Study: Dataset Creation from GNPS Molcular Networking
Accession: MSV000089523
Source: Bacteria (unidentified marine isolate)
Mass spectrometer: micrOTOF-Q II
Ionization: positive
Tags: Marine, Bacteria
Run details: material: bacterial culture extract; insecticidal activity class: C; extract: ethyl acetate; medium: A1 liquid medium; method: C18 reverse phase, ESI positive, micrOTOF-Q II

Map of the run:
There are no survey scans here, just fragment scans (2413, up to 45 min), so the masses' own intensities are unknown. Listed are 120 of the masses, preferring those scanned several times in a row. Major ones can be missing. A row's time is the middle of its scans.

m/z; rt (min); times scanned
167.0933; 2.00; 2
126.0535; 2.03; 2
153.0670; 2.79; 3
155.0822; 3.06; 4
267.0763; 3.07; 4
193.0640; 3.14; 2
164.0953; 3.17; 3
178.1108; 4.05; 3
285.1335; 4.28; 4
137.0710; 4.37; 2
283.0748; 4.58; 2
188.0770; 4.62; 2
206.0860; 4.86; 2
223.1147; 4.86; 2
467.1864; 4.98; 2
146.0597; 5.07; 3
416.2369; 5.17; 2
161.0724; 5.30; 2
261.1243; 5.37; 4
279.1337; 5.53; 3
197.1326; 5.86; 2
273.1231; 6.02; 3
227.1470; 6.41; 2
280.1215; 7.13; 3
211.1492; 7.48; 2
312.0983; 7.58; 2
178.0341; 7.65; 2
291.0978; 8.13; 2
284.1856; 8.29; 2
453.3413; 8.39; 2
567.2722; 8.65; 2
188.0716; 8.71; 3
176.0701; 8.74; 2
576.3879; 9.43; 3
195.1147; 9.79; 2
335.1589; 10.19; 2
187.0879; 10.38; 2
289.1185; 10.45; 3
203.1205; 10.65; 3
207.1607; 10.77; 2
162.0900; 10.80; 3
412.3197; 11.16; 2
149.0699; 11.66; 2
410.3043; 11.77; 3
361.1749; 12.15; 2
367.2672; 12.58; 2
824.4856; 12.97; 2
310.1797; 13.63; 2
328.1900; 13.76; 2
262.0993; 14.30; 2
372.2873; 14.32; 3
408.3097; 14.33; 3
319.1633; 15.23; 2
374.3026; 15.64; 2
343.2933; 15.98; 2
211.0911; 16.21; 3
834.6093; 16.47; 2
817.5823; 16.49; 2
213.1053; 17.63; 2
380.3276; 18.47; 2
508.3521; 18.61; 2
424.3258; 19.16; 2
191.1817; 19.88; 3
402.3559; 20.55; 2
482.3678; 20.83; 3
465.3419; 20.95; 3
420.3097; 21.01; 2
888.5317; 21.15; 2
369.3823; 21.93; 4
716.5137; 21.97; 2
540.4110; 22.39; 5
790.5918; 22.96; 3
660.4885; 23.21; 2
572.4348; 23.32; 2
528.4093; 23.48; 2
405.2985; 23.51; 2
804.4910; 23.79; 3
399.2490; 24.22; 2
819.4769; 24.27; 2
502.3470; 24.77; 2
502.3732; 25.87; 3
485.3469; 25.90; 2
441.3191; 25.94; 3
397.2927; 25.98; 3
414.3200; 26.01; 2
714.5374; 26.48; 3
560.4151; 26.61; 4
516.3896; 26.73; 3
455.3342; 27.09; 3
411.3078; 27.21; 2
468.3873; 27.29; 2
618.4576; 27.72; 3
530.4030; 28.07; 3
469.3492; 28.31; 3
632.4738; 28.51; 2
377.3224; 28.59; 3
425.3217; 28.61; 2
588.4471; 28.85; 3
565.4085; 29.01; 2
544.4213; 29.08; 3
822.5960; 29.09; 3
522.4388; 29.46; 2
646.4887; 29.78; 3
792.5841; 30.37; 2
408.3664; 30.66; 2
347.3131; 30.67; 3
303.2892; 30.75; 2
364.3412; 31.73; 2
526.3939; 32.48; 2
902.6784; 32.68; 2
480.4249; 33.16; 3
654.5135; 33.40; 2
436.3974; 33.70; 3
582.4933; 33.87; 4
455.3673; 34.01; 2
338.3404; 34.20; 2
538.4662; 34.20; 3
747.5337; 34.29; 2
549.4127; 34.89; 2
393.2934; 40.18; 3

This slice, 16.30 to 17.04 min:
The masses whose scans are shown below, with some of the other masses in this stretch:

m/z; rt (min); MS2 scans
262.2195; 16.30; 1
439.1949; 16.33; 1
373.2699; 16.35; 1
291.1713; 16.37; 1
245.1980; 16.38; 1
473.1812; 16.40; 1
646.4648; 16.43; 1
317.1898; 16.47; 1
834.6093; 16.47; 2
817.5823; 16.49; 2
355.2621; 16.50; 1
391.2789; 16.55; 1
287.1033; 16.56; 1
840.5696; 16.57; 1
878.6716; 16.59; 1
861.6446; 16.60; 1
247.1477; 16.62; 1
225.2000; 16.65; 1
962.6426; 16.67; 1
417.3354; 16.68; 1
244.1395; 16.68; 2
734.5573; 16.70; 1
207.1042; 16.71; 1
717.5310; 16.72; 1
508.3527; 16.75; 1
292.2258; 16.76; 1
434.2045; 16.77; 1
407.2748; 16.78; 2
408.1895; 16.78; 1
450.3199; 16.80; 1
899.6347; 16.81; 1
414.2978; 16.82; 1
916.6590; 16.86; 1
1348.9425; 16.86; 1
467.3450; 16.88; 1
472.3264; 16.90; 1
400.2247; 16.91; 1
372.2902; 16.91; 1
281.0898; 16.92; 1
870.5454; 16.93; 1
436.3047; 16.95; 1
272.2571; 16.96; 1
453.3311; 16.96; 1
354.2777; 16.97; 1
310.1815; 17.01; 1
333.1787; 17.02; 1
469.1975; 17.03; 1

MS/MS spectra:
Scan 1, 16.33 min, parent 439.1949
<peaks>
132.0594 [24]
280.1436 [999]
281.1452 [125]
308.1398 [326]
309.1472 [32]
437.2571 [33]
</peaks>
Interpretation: Likely formula C23H26N4O5 ([M+H]+, ion C23H27N4O5+). (p = 0.92). Likely class: Carboxylic acids and derivatives.
Peak assignments: 308.1398: C18H18N3O2+; 280.1436: C17H18N3O+

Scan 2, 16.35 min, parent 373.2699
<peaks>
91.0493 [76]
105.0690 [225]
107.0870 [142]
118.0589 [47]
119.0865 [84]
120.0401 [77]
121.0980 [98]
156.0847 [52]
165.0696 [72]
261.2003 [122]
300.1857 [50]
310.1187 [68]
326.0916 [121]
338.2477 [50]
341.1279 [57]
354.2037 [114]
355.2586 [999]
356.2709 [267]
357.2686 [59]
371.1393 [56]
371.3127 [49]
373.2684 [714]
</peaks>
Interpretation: Composition C24H37O3+; not identified further. This scan alone may not settle the call. (p = 0.97).
Peak assignments: 373.2684: precursor; 355.2586: C24H35O2+; 165.0696: C13H9+; 119.0865: C9H11+; 105.0690: C8H9+

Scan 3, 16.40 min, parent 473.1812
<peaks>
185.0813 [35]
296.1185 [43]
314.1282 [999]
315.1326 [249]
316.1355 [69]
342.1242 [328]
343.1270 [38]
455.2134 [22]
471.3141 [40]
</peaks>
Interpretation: Likely formula C26H24N4O5 ([M+H]+, ion C26H25N4O5+). (p = 0.95). Likely class: Carboxylic acids and derivatives.
Peak assignments: 342.1242: C21H16N3O2+; 314.1282: C20H16N3O+; 296.1185: C20H14N3+

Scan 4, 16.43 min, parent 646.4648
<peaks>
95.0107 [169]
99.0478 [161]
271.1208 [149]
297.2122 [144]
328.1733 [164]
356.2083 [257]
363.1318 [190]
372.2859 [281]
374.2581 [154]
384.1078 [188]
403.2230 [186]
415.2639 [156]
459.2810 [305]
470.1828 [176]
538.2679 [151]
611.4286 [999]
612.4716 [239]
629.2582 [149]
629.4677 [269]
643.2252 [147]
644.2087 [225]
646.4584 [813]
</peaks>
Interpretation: Neutral losses: H2S to 612.4716, H2O + NH3 to 611.4286. No confident formula. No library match.

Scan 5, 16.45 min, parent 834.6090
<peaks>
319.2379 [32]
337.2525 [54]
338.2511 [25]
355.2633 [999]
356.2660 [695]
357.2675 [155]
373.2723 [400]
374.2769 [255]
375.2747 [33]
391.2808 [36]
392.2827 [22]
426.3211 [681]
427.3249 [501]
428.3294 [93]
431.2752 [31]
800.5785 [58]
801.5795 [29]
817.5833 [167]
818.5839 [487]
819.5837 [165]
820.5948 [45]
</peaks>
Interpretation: Composition C48H84NO10+; not identified further. (p = 0.97). Likely class: Steroids and steroid derivatives.
Peak assignments: 820.5948: C47H82NO10+; 817.5833: C48H81O10+; 426.3211: C24H44NO5+; 373.2723: C24H37O3+; 355.2633: C24H35O2+; 337.2525: C24H33O+

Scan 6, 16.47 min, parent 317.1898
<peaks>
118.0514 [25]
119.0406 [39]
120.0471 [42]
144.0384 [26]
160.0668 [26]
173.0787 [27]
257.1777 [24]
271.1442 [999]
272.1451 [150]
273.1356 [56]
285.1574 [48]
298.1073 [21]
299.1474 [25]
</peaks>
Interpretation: Neutral losses: C2H6O to 271.1442. Ranked ion formulas (unconfirmed): C15H29N2O3S+, score 0.11. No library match.

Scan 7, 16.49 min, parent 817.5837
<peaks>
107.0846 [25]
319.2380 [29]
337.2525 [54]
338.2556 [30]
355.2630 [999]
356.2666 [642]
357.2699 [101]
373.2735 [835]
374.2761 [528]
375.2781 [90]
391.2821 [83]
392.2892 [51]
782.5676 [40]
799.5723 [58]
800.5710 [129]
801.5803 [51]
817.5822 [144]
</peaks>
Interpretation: Composition C48H81O10+; not identified further. (p = 1.00). Likely class: Steroids and steroid derivatives.
Peak assignments: 817.5822: precursor; 799.5723: C48H79O9+; 391.2821: C24H39O4+; 373.2735: C24H37O3+; 355.2630: C24H35O2+; 337.2525: C24H33O+

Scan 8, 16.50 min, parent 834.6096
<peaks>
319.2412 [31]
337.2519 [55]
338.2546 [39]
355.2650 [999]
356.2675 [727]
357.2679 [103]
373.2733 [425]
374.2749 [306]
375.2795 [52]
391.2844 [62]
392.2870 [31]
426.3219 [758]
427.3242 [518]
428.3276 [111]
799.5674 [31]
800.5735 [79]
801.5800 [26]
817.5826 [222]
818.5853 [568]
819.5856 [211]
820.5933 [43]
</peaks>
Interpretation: Composition C48H84NO10+; not identified further. (p = 0.97). Likely class: Steroids and steroid derivatives.
Peak assignments: 820.5933: C47H82NO10+; 817.5826: C48H81O10+; 426.3219: C24H44NO5+; 391.2844: C24H39O4+; 373.2733: C24H37O3+; 355.2650: C24H35O2+; 337.2519: C24H33O+

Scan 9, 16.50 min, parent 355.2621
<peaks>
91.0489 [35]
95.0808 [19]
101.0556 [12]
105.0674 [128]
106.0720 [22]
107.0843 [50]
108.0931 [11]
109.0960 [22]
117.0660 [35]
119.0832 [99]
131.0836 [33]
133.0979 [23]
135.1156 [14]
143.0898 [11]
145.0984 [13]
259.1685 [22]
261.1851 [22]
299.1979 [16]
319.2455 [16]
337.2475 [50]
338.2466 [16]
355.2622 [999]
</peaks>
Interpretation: Ion formula probably C24H35O2+.

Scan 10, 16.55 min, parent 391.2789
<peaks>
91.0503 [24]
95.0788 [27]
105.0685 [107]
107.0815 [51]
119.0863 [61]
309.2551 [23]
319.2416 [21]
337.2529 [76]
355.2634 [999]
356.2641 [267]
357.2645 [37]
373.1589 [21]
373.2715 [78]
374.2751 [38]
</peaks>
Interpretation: Likely cholic acid, CC(CCC(=O)O)C1CCC2C3C(O)CC4CC(O)CCC4(C)C3CC(O)C12C or a close isomer (C24H40O5, [M+H-H2O]+). (p = 0.76). Likely class: Steroids and steroid derivatives.
Peak assignments: 373.2715: C24H37O3+; 355.2634: C24H35O2+; 337.2529: C24H33O+; 119.0863: C9H11+; 105.0685: C8H9+

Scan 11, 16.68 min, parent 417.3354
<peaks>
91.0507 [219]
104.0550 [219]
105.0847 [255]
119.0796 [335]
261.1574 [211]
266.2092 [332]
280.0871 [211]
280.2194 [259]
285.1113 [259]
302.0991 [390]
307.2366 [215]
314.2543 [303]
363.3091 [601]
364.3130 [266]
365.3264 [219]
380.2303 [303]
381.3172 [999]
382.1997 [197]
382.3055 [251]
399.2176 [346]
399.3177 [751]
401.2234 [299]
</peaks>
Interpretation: Ion formula probably C27H45O3+. Much of the strong signal is not assigned to this ion.

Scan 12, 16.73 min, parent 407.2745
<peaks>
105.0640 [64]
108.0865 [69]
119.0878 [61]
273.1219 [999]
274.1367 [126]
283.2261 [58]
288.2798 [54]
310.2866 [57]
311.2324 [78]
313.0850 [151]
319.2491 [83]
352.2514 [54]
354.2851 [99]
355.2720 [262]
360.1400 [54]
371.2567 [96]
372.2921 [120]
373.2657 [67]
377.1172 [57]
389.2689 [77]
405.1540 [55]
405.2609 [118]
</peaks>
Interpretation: Ion formula probably C24H39O5+. The call may need more than this one scan. Much of the strong signal is not assigned to this ion.

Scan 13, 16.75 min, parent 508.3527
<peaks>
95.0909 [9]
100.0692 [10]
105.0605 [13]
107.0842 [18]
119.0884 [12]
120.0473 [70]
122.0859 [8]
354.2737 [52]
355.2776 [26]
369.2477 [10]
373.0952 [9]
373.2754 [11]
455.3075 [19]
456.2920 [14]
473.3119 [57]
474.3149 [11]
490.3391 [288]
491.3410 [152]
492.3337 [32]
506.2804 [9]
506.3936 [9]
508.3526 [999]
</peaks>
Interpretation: Neutral losses: H2O to 490.3391, H2O + NH3 to 473.3119. No confident formula. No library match.

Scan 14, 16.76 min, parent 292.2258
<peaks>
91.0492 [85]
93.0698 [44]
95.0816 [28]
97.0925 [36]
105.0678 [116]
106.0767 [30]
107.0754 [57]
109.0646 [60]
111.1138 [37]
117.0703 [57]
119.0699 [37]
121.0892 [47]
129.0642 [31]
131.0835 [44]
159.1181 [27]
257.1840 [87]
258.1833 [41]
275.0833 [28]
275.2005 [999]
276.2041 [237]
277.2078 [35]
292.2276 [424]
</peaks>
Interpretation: Ion formula probably C18H30NO2+. (p = 0.90).
Peak assignments: 292.2276: precursor; 275.2005: C18H27O2+; 258.1833: C17H24NO+; 131.0835: C10H11+; 117.0703: C9H9+; 109.0646: C7H9O+; 105.0678: C8H9+; 93.0698: C7H9+

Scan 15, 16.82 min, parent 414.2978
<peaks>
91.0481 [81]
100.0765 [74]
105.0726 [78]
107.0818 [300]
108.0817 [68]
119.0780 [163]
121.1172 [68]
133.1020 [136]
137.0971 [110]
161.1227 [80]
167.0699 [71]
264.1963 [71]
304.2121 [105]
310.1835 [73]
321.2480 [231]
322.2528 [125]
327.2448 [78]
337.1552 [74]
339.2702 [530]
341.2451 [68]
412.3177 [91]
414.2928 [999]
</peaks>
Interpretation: By mass alone: 137.0971 C9H13O+, 108.0817 C7H10N+. No confident formula. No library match.

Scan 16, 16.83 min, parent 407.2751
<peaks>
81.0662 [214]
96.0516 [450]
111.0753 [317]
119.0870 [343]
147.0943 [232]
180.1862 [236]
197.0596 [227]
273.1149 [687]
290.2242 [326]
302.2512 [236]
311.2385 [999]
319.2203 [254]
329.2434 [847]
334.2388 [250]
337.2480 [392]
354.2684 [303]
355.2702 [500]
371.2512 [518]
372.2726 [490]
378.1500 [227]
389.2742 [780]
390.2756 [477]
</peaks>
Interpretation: Ion formula probably C24H39O5+. The call may need more than this one scan. Much of the strong signal is not assigned to this ion.

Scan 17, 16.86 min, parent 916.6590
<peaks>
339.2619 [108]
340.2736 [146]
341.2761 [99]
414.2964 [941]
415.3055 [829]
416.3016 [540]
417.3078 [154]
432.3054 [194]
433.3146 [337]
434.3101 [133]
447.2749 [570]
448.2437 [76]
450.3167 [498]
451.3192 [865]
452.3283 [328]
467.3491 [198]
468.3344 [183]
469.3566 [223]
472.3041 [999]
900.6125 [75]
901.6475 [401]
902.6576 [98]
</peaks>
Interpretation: Composition C52H90N3O10+; not identified further. This ion alone may not settle the call. (p = 0.93).
Peak assignments: 341.2761: C19H37N2O3+; 340.2736: C22H34N3+; 339.2619: C19H35N2O3+

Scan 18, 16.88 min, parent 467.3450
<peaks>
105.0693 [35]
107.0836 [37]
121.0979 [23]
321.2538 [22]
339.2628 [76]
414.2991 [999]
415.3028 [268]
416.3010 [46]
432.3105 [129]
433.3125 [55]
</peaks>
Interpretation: Likely formula C26H43NO5 ([M+NH4]+, ion C26H47N2O5+). (p = 0.99). Likely class: Steroids and steroid derivatives.
Peak assignments: 432.3105: C26H42NO4+; 414.2991: C26H40NO3+
Chance of each structure for C26H43NO5 [M+NH4]+: 0.24 Glycohyodeoxycholic acid, CC(CCC(=O)NCC(=O)O)C1CCC2C3CC(O)C4CC(O)CCC4(C)C3CCC12C; 0.23 glycodeoxycholic acid, CC(CCC(=O)NCC(=O)O)C1CCC2C3CCC4CC(O)CCC4(C)C3CC(O)C12C; 0.53 something else

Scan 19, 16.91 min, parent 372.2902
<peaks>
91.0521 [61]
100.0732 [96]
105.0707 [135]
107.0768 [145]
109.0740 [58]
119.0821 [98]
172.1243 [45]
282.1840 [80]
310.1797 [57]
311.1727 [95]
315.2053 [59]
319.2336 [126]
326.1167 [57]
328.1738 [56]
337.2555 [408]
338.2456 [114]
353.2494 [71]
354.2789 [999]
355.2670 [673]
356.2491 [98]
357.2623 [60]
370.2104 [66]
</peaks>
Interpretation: Ion formula probably C24H38NO2+.

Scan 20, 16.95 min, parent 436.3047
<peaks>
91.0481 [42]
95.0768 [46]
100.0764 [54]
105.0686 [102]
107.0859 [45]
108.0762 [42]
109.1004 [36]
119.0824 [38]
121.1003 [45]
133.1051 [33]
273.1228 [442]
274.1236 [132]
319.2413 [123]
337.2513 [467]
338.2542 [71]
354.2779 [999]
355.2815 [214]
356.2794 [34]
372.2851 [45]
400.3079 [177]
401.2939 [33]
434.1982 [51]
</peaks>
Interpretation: Ion formula probably C25H42NO5+. (p = 0.59).
Peak assignments: 354.2779: C24H36NO+; 337.2513: C24H33O+; 319.2413: C24H31+; 121.1003: C9H13+; 107.0859: C8H11+; 105.0686: C8H9+; 100.0764: C5H10NO+

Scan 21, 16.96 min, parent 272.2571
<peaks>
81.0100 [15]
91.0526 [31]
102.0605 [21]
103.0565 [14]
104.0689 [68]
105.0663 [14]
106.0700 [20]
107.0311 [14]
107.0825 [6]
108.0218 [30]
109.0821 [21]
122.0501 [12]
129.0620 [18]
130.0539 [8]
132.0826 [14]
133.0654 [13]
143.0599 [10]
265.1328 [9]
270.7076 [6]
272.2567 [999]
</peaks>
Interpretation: By mass alone: 104.0689 C4H10NO2+. Ranked ion formulas (unconfirmed): C16H34NO2+, score 0.11. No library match.

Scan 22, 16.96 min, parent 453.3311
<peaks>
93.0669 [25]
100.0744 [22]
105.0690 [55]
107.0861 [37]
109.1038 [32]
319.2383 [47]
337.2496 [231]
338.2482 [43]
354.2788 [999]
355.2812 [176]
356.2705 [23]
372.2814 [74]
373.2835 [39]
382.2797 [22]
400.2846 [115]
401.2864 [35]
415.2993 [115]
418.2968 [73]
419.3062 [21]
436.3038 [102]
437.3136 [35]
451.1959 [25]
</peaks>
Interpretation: Ion formula probably C25H45N2O5+. (p = 0.63).
Peak assignments: 436.3038: C25H42NO5+; 418.2968: C25H40NO4+; 400.2846: C25H38NO3+; 354.2788: C24H36NO+; 338.2482: C23H32NO+; 105.0690: C8H9+

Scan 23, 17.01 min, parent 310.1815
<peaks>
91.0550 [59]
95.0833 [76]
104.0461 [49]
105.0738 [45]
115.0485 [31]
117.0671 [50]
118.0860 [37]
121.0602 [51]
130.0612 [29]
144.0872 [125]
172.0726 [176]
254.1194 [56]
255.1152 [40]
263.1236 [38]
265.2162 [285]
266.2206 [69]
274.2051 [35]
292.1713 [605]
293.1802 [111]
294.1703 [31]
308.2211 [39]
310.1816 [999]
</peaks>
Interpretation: Neutral losses: H2O to 292.1713. By mass alone: 118.0860 C5H12NO2+. No confident formula. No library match.

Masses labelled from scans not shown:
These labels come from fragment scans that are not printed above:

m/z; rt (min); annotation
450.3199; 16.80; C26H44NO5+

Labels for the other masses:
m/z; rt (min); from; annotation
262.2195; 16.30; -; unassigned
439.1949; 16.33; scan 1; probably C23H26N4O5 [M+H]+
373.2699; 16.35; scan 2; probably C24H37O3+
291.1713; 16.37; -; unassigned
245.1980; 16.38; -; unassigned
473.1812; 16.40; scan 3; probably C26H24N4O5 [M+H]+
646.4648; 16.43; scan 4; unassigned
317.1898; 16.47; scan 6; unassigned
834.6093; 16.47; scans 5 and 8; C48H84NO10+
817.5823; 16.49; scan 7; C48H81O10+
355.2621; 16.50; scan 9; tentatively C24H35O2+
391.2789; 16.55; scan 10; likely cholic acid or an isomer, C24H40O5 [M+H-H2O]+
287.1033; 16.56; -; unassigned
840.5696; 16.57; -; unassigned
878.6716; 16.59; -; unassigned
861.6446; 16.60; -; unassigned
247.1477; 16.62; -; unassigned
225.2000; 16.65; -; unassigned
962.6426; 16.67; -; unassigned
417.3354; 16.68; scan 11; tentatively C27H45O3+ (the spectrum may be mixed)
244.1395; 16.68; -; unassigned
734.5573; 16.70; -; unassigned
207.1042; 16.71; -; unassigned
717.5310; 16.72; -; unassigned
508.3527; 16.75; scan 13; unassigned
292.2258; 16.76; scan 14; tentatively C18H30NO2+
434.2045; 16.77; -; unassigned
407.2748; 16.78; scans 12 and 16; tentatively C24H39O5+ (the spectrum may be mixed)
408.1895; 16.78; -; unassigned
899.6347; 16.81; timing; probably [2M+H]+ of the molecule that gives 467.3450 (C26H43NO5)
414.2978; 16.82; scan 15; unassigned
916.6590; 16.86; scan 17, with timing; probably [2M+NH4]+ of the molecule that gives 467.3450 (C26H43NO5)
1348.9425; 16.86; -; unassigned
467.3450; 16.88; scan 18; probably C26H43NO5 [M+NH4]+
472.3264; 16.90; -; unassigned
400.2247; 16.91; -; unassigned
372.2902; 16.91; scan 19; tentatively C24H38NO2+
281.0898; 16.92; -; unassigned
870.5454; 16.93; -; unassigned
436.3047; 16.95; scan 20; tentatively C25H42NO5+
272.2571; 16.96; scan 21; unassigned
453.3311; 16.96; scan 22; tentatively C25H45N2O5+
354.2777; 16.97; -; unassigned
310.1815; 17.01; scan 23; unassigned
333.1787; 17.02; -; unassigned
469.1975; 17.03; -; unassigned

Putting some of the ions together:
- At 16.88 min, 3 masses probably come from one molecule, C26H43NO5: 467.3450 [M+NH4]+, 899.6347 [2M+H]+ and 916.6590 [2M+NH4]+.